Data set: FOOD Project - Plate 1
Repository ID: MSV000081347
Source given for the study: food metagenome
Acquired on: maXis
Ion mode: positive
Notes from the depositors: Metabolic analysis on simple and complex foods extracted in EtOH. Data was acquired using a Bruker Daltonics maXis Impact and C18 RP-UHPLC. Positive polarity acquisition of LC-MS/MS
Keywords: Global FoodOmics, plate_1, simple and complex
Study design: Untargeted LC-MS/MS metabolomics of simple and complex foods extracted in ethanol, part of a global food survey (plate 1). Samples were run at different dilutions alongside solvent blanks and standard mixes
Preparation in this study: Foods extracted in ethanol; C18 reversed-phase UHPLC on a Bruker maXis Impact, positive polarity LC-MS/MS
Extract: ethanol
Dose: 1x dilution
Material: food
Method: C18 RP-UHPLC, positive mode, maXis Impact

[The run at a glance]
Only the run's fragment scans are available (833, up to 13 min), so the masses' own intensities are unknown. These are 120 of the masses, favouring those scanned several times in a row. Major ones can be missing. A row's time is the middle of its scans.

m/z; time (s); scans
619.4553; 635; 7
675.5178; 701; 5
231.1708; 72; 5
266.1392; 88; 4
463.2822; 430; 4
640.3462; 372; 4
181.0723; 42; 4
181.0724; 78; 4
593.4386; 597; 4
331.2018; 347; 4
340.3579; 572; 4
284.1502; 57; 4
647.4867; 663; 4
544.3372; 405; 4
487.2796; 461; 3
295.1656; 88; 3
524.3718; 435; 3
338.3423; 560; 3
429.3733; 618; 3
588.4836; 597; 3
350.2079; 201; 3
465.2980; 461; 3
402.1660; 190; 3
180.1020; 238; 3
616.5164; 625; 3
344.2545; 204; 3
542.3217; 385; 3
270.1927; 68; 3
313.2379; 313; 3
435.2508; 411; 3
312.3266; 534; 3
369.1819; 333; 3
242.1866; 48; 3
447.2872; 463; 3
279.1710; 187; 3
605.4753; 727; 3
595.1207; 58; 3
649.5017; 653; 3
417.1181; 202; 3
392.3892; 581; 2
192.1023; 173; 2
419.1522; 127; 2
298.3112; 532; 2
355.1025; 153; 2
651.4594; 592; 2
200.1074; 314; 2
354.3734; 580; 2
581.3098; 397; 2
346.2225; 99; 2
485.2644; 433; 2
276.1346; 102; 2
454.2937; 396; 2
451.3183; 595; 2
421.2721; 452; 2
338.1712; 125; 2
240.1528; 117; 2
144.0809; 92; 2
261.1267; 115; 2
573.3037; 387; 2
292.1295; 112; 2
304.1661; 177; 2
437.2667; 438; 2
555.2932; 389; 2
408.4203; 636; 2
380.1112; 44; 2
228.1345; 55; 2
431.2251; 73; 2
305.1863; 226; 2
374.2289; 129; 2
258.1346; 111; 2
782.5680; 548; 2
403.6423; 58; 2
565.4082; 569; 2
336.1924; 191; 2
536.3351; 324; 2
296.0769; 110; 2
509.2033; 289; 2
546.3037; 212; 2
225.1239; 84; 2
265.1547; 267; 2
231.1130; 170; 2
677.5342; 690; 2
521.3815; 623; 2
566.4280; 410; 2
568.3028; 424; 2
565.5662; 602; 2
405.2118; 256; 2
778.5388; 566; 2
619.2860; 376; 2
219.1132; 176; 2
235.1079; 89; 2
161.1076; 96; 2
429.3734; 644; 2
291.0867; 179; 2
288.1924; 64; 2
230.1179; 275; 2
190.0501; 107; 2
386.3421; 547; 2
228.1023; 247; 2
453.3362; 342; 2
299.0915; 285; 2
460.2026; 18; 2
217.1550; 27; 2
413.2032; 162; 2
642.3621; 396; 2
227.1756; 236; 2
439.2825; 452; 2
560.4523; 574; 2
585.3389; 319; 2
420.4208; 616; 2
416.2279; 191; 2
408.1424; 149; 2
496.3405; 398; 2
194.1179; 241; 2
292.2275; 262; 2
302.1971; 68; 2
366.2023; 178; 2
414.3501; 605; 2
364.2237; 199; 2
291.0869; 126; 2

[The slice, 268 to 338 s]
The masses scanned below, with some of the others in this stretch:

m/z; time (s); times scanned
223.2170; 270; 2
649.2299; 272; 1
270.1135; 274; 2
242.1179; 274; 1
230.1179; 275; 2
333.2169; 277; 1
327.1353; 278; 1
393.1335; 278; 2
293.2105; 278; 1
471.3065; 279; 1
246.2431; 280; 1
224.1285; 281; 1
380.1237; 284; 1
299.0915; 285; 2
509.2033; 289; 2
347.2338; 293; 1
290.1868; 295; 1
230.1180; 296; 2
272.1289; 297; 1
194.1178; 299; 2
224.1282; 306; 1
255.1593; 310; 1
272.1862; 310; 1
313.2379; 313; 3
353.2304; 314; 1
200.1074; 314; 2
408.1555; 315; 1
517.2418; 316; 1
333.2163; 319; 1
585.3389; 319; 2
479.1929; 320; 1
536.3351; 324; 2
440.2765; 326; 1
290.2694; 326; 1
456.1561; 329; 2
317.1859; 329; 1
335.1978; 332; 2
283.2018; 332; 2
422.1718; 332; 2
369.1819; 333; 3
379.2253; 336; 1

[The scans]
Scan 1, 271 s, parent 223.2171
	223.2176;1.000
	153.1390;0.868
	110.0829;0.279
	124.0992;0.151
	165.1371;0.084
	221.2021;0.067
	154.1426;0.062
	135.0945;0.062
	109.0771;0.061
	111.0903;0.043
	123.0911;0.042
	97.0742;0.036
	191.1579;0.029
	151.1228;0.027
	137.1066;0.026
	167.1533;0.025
Ion formula probably C14H27N2+. This spectrum alone may not be enough to confirm it.
Peak assignments:
- m/z 223.2176 precursor
- m/z 153.1390 C9H17N2+ loss of C5H10
- m/z 123.0911 C7H11N2+ loss of C7H16

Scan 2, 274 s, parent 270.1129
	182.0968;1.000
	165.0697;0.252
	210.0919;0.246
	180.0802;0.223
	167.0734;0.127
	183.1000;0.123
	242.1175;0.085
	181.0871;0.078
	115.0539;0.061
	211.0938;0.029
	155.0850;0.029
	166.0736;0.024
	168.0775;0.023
Ion C16H16NO3+, likely [M+H]+ of C16H15NO3; structure open.
Peak assignments:
- m/z 242.1175 C15H16NO2+ loss of CO
- m/z 210.0919 C14H12NO+ loss of C2H4O2
- m/z 182.0968 C13H12N+ loss of C3H4O3
- m/z 181.0871 C10H13O3+ loss of C6H3N
- m/z 180.0802 C13H10N+ loss of C3H6O3
- m/z 167.0734 C12H9N+•
- m/z 165.0697 C13H9+ loss of C3H7NO3
- m/z 115.0539 C9H7+ loss of C7H9NO3

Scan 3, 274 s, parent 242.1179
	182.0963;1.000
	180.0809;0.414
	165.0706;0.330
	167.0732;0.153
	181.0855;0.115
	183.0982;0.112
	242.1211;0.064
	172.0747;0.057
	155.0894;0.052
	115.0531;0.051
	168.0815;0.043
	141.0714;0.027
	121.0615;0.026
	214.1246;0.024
Ion formula C15H16NO2+; adduct and structure open.
Peak assignments:
- m/z 182.0963 C13H12N+ loss of C2H4O2
- m/z 180.0809 C13H10N+ loss of C2H6O2
- m/z 168.0815 C12H10N+ loss of C3H6O2
- m/z 167.0732 C12H9N+•
- m/z 165.0706 C13H9+ loss of C2H7NO2

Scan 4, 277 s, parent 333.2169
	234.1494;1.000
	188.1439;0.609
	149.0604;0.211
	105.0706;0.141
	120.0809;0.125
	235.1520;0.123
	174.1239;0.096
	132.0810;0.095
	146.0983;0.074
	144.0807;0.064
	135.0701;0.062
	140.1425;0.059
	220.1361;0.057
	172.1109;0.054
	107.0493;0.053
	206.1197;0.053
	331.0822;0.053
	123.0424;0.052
Ion C19H29N2O3+, likely [M+H]+ of C19H28N2O3; structure open.
Candidates for C19H28N2O3 [M+H]+, with the chance of each:
- CC(C)CC(NC(Cc1ccccc1)C(=O)O)C(=O)N1CCCC1 (in silico) (0.15)
- CC(C)CC(NC(Cc1ccccc1)C(=O)N1CCCC1)C(=O)O (in silico) (0.03)
- none of these (0.82)
Peak assignments:
- m/z 234.1494 C14H20NO2+ loss of C5H9NO
- m/z 188.1439 C13H18N+ loss of C6H11NO3
- m/z 149.0604 C9H9O2+ loss of C10H20N2O
- m/z 144.0807 C10H10N+ loss of C9H19NO3
- m/z 140.1425 C9H18N+ loss of C10H11NO3
- m/z 132.0810 C9H10N+
- m/z 120.0809 C8H10N+
- m/z 107.0493 C7H7O+
- m/z 105.0706 C8H9+

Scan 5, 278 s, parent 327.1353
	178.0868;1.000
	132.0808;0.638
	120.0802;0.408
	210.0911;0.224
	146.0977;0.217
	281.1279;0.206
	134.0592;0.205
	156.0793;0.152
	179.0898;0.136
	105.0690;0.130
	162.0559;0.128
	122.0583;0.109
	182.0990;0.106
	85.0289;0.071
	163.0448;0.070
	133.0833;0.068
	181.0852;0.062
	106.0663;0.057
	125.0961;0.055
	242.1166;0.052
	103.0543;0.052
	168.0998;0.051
Small ions: 132.0808 C9H10N+, 125.0961 C8H13O+, 103.0543 C8H7+, 85.0289 C4H5O2+. No confident formula. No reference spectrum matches.

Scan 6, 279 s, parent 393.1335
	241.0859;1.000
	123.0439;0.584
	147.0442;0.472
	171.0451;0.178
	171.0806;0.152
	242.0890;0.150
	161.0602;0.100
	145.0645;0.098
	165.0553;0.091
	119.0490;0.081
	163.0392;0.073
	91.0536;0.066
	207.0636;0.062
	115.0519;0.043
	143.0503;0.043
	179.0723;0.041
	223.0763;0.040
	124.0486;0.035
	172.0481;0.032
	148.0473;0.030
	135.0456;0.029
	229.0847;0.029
Ion C23H21O6+, likely [M+H]+ of C23H20O6; structure open.
Candidates for C23H20O6 [M+H]+, with the chance of each:
- Oc1ccc(C2Oc3c(C=Cc4ccccc4)c(O)cc(O)c3CC2O)cc1O (in silico) (0.17)
- none of these (0.83)
Peak assignments:
- m/z 241.0859 C15H13O3+ loss of C8H8O3
- m/z 223.0763 C15H11O2+ loss of C8H10O4
- m/z 171.0806 C12H11O+
- m/z 171.0451 C11H7O2+
- m/z 165.0553 C9H9O3+
- m/z 163.0392 C9H7O3+
- m/z 161.0602 C10H9O2+
- m/z 147.0442 C9H7O2+
- m/z 145.0645 C10H9O+
- m/z 123.0439 C7H7O2+
- m/z 119.0490 C8H7O+
- m/z 91.0536 C7H7+

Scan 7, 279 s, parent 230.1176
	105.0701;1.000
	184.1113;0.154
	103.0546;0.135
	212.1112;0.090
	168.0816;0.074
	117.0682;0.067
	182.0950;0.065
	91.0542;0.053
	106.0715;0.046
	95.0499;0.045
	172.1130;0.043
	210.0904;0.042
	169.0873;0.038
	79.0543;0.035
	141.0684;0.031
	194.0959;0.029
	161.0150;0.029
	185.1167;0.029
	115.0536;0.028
Ion C14H16NO2+, likely [M+H]+ of C14H15NO2; structure open.
Candidates for C14H15NO2 [M+H]+, with the chance of each:
- Ganodine, O=Cc1ccc(CO)n1CCc1ccccc1 (0.21)
- O=C(CO)c1cccn1CCc1ccccc1 (in silico) (0.03)
- none of these (0.76)
Peak assignments:
- m/z 184.1113 C13H14N+ loss of CH2O2
- m/z 172.1130 C12H14N+ loss of C2H2O2
- m/z 168.0816 C12H10N+ loss of C2H6O2
- m/z 105.0701 C8H9+ loss of C6H7NO2
- m/z 103.0546 C8H7+ loss of C6H9NO2
- m/z 95.0499 C6H7O+ loss of C8H9NO
- m/z 91.0542 C7H7+ loss of C7H9NO2

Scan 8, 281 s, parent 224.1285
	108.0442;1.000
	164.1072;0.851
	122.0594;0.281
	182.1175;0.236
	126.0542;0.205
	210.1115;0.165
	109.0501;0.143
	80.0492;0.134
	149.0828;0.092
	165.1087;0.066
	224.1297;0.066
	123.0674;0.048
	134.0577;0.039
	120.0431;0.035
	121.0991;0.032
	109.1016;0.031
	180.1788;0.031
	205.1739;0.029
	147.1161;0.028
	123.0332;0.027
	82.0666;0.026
Ion formula C12H18NO3+; adduct and structure open.
Peak assignments:
- m/z 224.1297 precursor
- m/z 182.1175 C10H16NO2+ loss of C2H2O
- m/z 164.1072 C10H14NO+ loss of C2H4O2
- m/z 126.0542 C6H8NO2+ loss of C6H10O
- m/z 122.0594 C7H8NO+ loss of C5H10O2
- m/z 108.0442 C6H6NO+ loss of C6H12O2
- m/z 80.0492 C5H6N+ loss of C7H12O3

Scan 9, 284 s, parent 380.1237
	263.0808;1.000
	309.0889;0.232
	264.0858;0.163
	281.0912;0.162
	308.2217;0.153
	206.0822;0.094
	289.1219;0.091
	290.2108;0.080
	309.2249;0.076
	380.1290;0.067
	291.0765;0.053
Ion C20H18N3O5+, likely [M+H]+ of C20H17N3O5; structure open.
Candidates for C20H17N3O5 [M+H]+, with the chance of each:
- CC(NC(=O)c1cc2c([nH]c3ccccc32)c(-c2ccc(CO)o2)n1)C(=O)O (in silico) (0.20)
- none of these (0.80)
Peak assignments:
- m/z 380.1290 precursor
- m/z 309.0889 C20H11N3O+•
- m/z 291.0765 C17H11N2O3+ loss of C3H7NO2
- m/z 263.0808 C16H11N2O2+ loss of C4H7NO3
- m/z 206.0822 C11H12NO3+ loss of C9H6N2O2

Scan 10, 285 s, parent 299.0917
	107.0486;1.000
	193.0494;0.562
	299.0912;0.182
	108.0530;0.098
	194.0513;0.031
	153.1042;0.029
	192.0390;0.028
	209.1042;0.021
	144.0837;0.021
Ion C17H15O5+, likely [M+H]+ of C17H14O5; structure open.
Peak assignments:
- m/z 299.0912 precursor
- m/z 193.0494 C10H9O4+ loss of C7H6O
- m/z 107.0486 C7H7O+ loss of C10H8O4

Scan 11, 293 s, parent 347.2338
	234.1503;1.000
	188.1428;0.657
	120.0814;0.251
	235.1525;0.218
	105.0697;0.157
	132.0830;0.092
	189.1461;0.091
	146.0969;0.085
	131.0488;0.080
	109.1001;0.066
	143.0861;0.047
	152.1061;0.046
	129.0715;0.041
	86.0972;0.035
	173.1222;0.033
Ion C20H31N2O3+, likely [M+H]+ of C20H30N2O3; structure open.

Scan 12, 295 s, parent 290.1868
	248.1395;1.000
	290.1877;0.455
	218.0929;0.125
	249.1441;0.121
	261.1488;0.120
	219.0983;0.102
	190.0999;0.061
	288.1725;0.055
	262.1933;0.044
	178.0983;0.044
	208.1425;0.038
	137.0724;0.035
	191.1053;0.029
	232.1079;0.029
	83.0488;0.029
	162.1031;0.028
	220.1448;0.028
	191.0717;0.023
Precursor loses C3H6 to 248.1395. Candidate ion formulas, none certain: C16H24N3O2+ 0.24. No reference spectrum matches.

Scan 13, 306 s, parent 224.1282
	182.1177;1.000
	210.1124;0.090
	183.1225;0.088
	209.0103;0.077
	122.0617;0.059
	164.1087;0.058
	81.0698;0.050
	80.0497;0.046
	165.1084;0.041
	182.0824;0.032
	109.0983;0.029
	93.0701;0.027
Ion formula C12H18NO3+; adduct and structure open.
Peak assignments:
- m/z 210.1124 C11H16NO3+ loss of CH2
- m/z 182.1177 C10H16NO2+ loss of C2H2O
- m/z 81.0698 C6H9+ loss of C6H9NO3
- m/z 80.0497 C5H6N+ loss of C7H12O3

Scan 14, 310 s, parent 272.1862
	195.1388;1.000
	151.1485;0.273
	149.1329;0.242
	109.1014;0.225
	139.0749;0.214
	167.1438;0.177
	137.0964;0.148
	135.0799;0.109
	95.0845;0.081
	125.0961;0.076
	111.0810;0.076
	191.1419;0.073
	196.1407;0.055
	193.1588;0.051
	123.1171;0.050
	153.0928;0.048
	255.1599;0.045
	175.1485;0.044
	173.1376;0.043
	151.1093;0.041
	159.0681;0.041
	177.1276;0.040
Ion C14H26NO4+, likely [M+NH4]+ of C14H22O4; structure open.
Peak assignments:
- m/z 255.1599 C14H23O4+ loss of NH3
- m/z 195.1388 C12H19O2+ loss of C2H7NO2
- m/z 193.1588 C13H21O+ loss of CH5NO3
- m/z 175.1485 C13H19+
- m/z 167.1438 C11H19O+ loss of C3H7NO3
- m/z 151.1485 C11H19+ loss of C3H7NO4
- m/z 149.1329 C11H17+ loss of C3H9NO4
- m/z 139.0749 C8H11O2+ loss of C6H15NO2
- m/z 137.0964 C9H13O+ loss of C5H13NO3
- m/z 135.0799 C9H11O+
- m/z 125.0961 C8H13O+ loss of C6H13NO3
- m/z 123.1171 C9H15+ loss of C5H11NO4
- m/z 111.0810 C7H11O+ loss of C7H15NO3
- m/z 109.1014 C8H13+ loss of C6H13NO4

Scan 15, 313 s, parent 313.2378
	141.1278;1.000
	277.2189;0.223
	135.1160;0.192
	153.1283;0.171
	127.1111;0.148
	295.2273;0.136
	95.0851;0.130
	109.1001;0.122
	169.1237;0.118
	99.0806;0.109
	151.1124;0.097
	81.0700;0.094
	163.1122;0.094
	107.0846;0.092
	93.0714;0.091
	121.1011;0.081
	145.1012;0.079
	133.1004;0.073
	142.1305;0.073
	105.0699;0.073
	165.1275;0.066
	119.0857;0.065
Ion formula C18H33O4+; adduct and structure open.
Peak assignments:
- m/z 295.2273 C18H31O3+ loss of H2O
- m/z 165.1275 C11H17O+ loss of C7H16O3
- m/z 163.1122 C11H15O+
- m/z 153.1283 C10H17O+ loss of C8H16O3
- m/z 151.1124 C10H15O+ loss of C8H18O3
- m/z 145.1012 C11H13+
- m/z 141.1278 C9H17O+ loss of C9H16O3
- m/z 135.1160 C10H15+ loss of C8H18O4
- m/z 133.1004 C10H13+
- m/z 127.1111 C8H15O+ loss of C10H18O3
- m/z 121.1011 C9H13+ loss of C9H20O4
- m/z 119.0857 C9H11+
- m/z 105.0699 C8H9+
- m/z 99.0806 C6H11O+
- m/z 95.0851 C7H11+
- m/z 81.0700 C6H9+

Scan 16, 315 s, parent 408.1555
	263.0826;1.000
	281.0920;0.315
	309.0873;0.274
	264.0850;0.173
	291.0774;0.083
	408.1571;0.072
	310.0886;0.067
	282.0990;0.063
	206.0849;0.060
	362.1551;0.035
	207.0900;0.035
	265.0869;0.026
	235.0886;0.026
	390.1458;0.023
Ion C22H22N3O5+, likely [M+H]+ of C22H21N3O5; structure open.
Candidates for C22H21N3O5 [M+H]+, with the chance of each:
- CC(C)C(NC(=O)c1cc2c([nH]c3ccccc32)c(-c2ccc(CO)o2)n1)C(=O)O (in silico) (0.23)
- none of these (0.77)
Peak assignments:
- m/z 408.1571 precursor
- m/z 309.0873 C17H13N2O4+ loss of C5H9NO
- m/z 291.0774 C17H11N2O3+ loss of C5H11NO2
- m/z 281.0920 C16H13N2O3+ loss of C6H9NO2
- m/z 263.0826 C16H11N2O2+ loss of C6H11NO3

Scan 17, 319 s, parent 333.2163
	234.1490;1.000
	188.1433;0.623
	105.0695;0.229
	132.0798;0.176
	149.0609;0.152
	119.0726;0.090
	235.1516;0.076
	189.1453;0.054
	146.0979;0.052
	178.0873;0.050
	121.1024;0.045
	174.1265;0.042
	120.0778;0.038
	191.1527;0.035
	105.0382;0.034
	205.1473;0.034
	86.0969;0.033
Ion C19H29N2O3+, likely [M+H]+ of C19H28N2O3; structure open.
Candidates for C19H28N2O3 [M+H]+, with the chance of each:
- CC(C)CC(NC(Cc1ccccc1)C(=O)O)C(=O)N1CCCC1 (in silico) (0.15)
- CC(C)CC(NC(Cc1ccccc1)C(=O)N1CCCC1)C(=O)O (in silico) (0.03)
- none of these (0.82)
Peak assignments:
- m/z 234.1490 C14H20NO2+ loss of C5H9NO
- m/z 188.1433 C13H18N+ loss of C6H11NO3
- m/z 178.0873 C10H12NO2+ loss of C9H17NO
- m/z 105.0695 C8H9+

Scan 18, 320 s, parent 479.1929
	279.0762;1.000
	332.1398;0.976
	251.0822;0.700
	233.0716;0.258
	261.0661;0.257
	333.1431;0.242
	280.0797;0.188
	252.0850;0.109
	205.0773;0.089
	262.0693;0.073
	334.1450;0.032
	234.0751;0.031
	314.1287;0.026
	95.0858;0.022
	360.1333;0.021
Ion C25H27N4O6+, likely [M+H]+ of C25H26N4O6; structure open.
Peak assignments:
- m/z 332.1398 C20H18N3O2+ loss of C5H9NO4
- m/z 279.0762 C16H11N2O3+
- m/z 261.0661 C16H9N2O2+
- m/z 251.0822 C15H11N2O2+
- m/z 233.0716 C15H9N2O+

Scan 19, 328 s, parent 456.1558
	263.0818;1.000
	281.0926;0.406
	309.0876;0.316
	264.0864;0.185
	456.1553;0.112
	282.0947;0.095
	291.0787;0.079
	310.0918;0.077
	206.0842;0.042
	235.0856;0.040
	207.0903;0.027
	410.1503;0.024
Ion C26H22N3O5+, likely [M+H]+ of C26H21N3O5; structure open.
Candidates for C26H21N3O5 [M+H]+, with the chance of each:
- O=C(NC(Cc1ccccc1)C(=O)O)c1cc2c([nH]c3ccccc32)c(-c2ccc(CO)o2)n1 (in silico) (0.21)
- none of these (0.79)
Peak assignments:
- m/z 456.1553 precursor
- m/z 309.0876 C17H13N2O4+ loss of C9H9NO
- m/z 281.0926 C16H13N2O3+ loss of C10H9NO2
- m/z 263.0818 C16H11N2O2+ loss of C10H11NO3

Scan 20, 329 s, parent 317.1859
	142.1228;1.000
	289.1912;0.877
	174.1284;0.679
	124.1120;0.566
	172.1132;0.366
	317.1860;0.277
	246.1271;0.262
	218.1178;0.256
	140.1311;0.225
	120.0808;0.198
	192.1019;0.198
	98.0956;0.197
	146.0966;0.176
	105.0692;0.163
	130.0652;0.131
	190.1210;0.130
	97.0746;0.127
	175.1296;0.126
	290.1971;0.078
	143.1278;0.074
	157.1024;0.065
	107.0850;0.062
Ion formula C18H25N2O3+; adduct and structure open. This ion alone may not settle the call.
Peak assignments:
- m/z 317.1860 precursor
- m/z 289.1912 C17H25N2O2+ loss of CO
- m/z 246.1271 C18H16N+
- m/z 218.1178 C13H16NO2+ loss of C5H9NO
- m/z 192.1019 C11H14NO2+ loss of C7H11NO
- m/z 174.1284 C12H16N+ loss of C6H9NO3
- m/z 172.1132 C12H14N+ loss of C6H11NO3
- m/z 146.0966 C10H12N+ loss of C8H13NO3
- m/z 142.1228 C8H16NO+ loss of C10H9NO2
- m/z 130.0652 C9H8N+ loss of C9H17NO3
- m/z 124.1120 C8H14N+ loss of C10H11NO3
- m/z 120.0808 C8H10N+ loss of C10H15NO3
- m/z 107.0850 C8H11+
- m/z 105.0692 C8H9+
- m/z 98.0956 C6H12N+

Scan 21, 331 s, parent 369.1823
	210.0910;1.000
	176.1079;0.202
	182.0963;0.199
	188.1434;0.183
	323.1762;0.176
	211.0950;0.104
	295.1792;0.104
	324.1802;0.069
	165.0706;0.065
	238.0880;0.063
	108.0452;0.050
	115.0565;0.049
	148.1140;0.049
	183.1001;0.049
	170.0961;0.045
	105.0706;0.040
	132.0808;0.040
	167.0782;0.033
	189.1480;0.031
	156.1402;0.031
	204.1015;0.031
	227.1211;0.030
Ion C21H25N2O4+, likely [M+H]+ of C21H24N2O4; structure open.
Peak assignments:
- m/z 323.1762 C20H23N2O2+ loss of CH2O2
- m/z 210.0910 C14H12NO+ loss of C7H13NO3
- m/z 188.1434 C13H18N+ loss of C8H7NO4
- m/z 182.0963 C13H12N+ loss of C8H13NO4
- m/z 176.1079 C11H14NO+ loss of C10H11NO3
- m/z 170.0961 C12H12N+ loss of C9H13NO4
- m/z 165.0706 C13H9+
- m/z 132.0808 C9H10N+
- m/z 108.0452 C6H6NO+
- m/z 105.0706 C8H9+

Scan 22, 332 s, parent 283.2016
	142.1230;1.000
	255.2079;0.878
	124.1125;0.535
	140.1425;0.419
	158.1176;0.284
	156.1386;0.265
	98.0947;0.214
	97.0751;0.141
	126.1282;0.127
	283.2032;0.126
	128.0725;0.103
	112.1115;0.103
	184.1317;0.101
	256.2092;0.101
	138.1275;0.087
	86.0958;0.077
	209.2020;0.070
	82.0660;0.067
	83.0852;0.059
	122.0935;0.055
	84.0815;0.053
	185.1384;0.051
Ion C15H27N2O3+, likely [M+H]+ of C15H26N2O3; structure open.
Peak assignments:
- m/z 283.2032 precursor
- m/z 255.2079 C14H27N2O2+ loss of CO
- m/z 209.2020 C13H25N2+ loss of C2H2O3
- m/z 158.1176 C8H16NO2+ loss of C7H11NO
- m/z 156.1386 C9H18NO+ loss of C6H9NO2
- m/z 142.1230 C8H16NO+ loss of C7H11NO2
- m/z 138.1275 C9H16N+ loss of C6H11NO3
- m/z 126.1282 C8H16N+ loss of C7H11NO3
- m/z 124.1125 C8H14N+ loss of C7H13NO3
- m/z 112.1115 C7H14N+ loss of C8H13NO3
- m/z 86.0958 C5H12N+ loss of C10H15NO3
- m/z 84.0815 C5H10N+ loss of C10H17NO3
- m/z 83.0852 C6H11+
- m/z 82.0660 C5H8N+

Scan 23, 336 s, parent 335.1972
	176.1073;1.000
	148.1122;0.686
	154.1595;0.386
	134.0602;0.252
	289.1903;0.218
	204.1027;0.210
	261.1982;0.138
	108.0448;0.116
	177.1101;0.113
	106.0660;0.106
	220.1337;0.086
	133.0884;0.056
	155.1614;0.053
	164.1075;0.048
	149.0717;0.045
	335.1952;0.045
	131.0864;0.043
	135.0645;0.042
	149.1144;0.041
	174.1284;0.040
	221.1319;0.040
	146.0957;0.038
Ion C18H27N2O4+, likely [M+H]+ of C18H26N2O4; structure open. Class: Carboxylic acids and derivatives.
Peak assignments:
- m/z 335.1952 precursor
- m/z 289.1903 C17H25N2O2+ loss of CH2O2
- m/z 221.1319 C17H17+
- m/z 220.1337 C13H18NO2+ loss of C5H9NO2
- m/z 204.1027 C12H14NO2+ loss of C6H13NO2
- m/z 176.1073 C11H14NO+ loss of C7H13NO3
- m/z 174.1284 C12H16N+ loss of C6H11NO4
- m/z 164.1075 C10H14NO+ loss of C8H13NO3
- m/z 154.1595 C10H20N+ loss of C8H7NO4
- m/z 149.0717 C8H9N2O+ loss of C10H18O3
- m/z 148.1122 C10H14N+ loss of C8H13NO4
- m/z 134.0602 C8H8NO+
- m/z 131.0864 C10H11+
- m/z 108.0448 C6H6NO+
- m/z 106.0660 C7H8N+

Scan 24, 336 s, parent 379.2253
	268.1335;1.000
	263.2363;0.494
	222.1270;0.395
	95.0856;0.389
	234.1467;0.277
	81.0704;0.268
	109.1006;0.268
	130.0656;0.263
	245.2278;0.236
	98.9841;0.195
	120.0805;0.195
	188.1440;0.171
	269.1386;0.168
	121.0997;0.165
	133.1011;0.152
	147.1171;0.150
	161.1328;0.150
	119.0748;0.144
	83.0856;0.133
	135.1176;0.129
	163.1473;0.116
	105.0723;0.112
Small ions: 161.1328 C12H17+, 147.1171 C11H15+, 135.1176 C10H15+, 133.1011 C10H13+, 130.0656 C9H8N+, 120.0805 C8H10N+, 95.0856 C7H11+, 83.0856 C6H11+, 81.0704 C6H9+. No confident formula. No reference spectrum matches.

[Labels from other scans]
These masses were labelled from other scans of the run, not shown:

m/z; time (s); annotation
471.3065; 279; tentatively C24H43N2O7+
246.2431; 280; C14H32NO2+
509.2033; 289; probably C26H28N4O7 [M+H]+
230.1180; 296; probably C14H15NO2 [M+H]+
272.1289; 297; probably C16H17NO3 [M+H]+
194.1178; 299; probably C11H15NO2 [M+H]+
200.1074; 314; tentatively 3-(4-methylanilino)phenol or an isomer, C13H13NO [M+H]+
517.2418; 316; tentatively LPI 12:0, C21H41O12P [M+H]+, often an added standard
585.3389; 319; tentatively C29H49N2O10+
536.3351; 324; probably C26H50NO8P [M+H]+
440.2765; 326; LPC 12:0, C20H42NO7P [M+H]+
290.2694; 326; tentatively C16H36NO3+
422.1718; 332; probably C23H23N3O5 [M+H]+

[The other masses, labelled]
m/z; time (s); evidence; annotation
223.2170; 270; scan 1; tentatively C14H27N2+
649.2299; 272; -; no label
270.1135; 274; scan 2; probably C16H15NO3 [M+H]+
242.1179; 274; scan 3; C15H16NO2+
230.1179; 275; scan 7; probably C14H15NO2 [M+H]+
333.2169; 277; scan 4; probably C19H28N2O3 [M+H]+
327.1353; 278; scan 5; no label
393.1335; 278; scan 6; probably C23H20O6 [M+H]+
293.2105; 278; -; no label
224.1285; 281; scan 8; C12H18NO3+
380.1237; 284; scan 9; probably C20H17N3O5 [M+H]+
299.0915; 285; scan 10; probably C17H14O5 [M+H]+
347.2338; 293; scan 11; probably C20H30N2O3 [M+H]+
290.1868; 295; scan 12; no label
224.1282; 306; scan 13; C12H18NO3+
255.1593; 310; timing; probably [M+H]+ of the molecule that gives 272.1862 (C14H22O4)
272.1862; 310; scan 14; probably C14H22O4 [M+NH4]+
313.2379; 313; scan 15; C18H33O4+
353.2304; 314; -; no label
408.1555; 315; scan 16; probably C22H21N3O5 [M+H]+
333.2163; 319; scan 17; probably C19H28N2O3 [M+H]+
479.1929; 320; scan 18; probably C25H26N4O6 [M+H]+
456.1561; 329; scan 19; probably C26H21N3O5 [M+H]+
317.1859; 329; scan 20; probably C18H25N2O3+
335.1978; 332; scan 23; probably C18H26N2O4 [M+H]+
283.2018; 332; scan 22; probably C15H26N2O3 [M+H]+
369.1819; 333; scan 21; probably C21H24N2O4 [M+H]+
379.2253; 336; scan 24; no label

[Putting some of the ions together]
- At 310 s, 2 masses probably come from one molecule, C14H22O4: 272.1862 [M+NH4]+ and 255.1593 [M+H]+.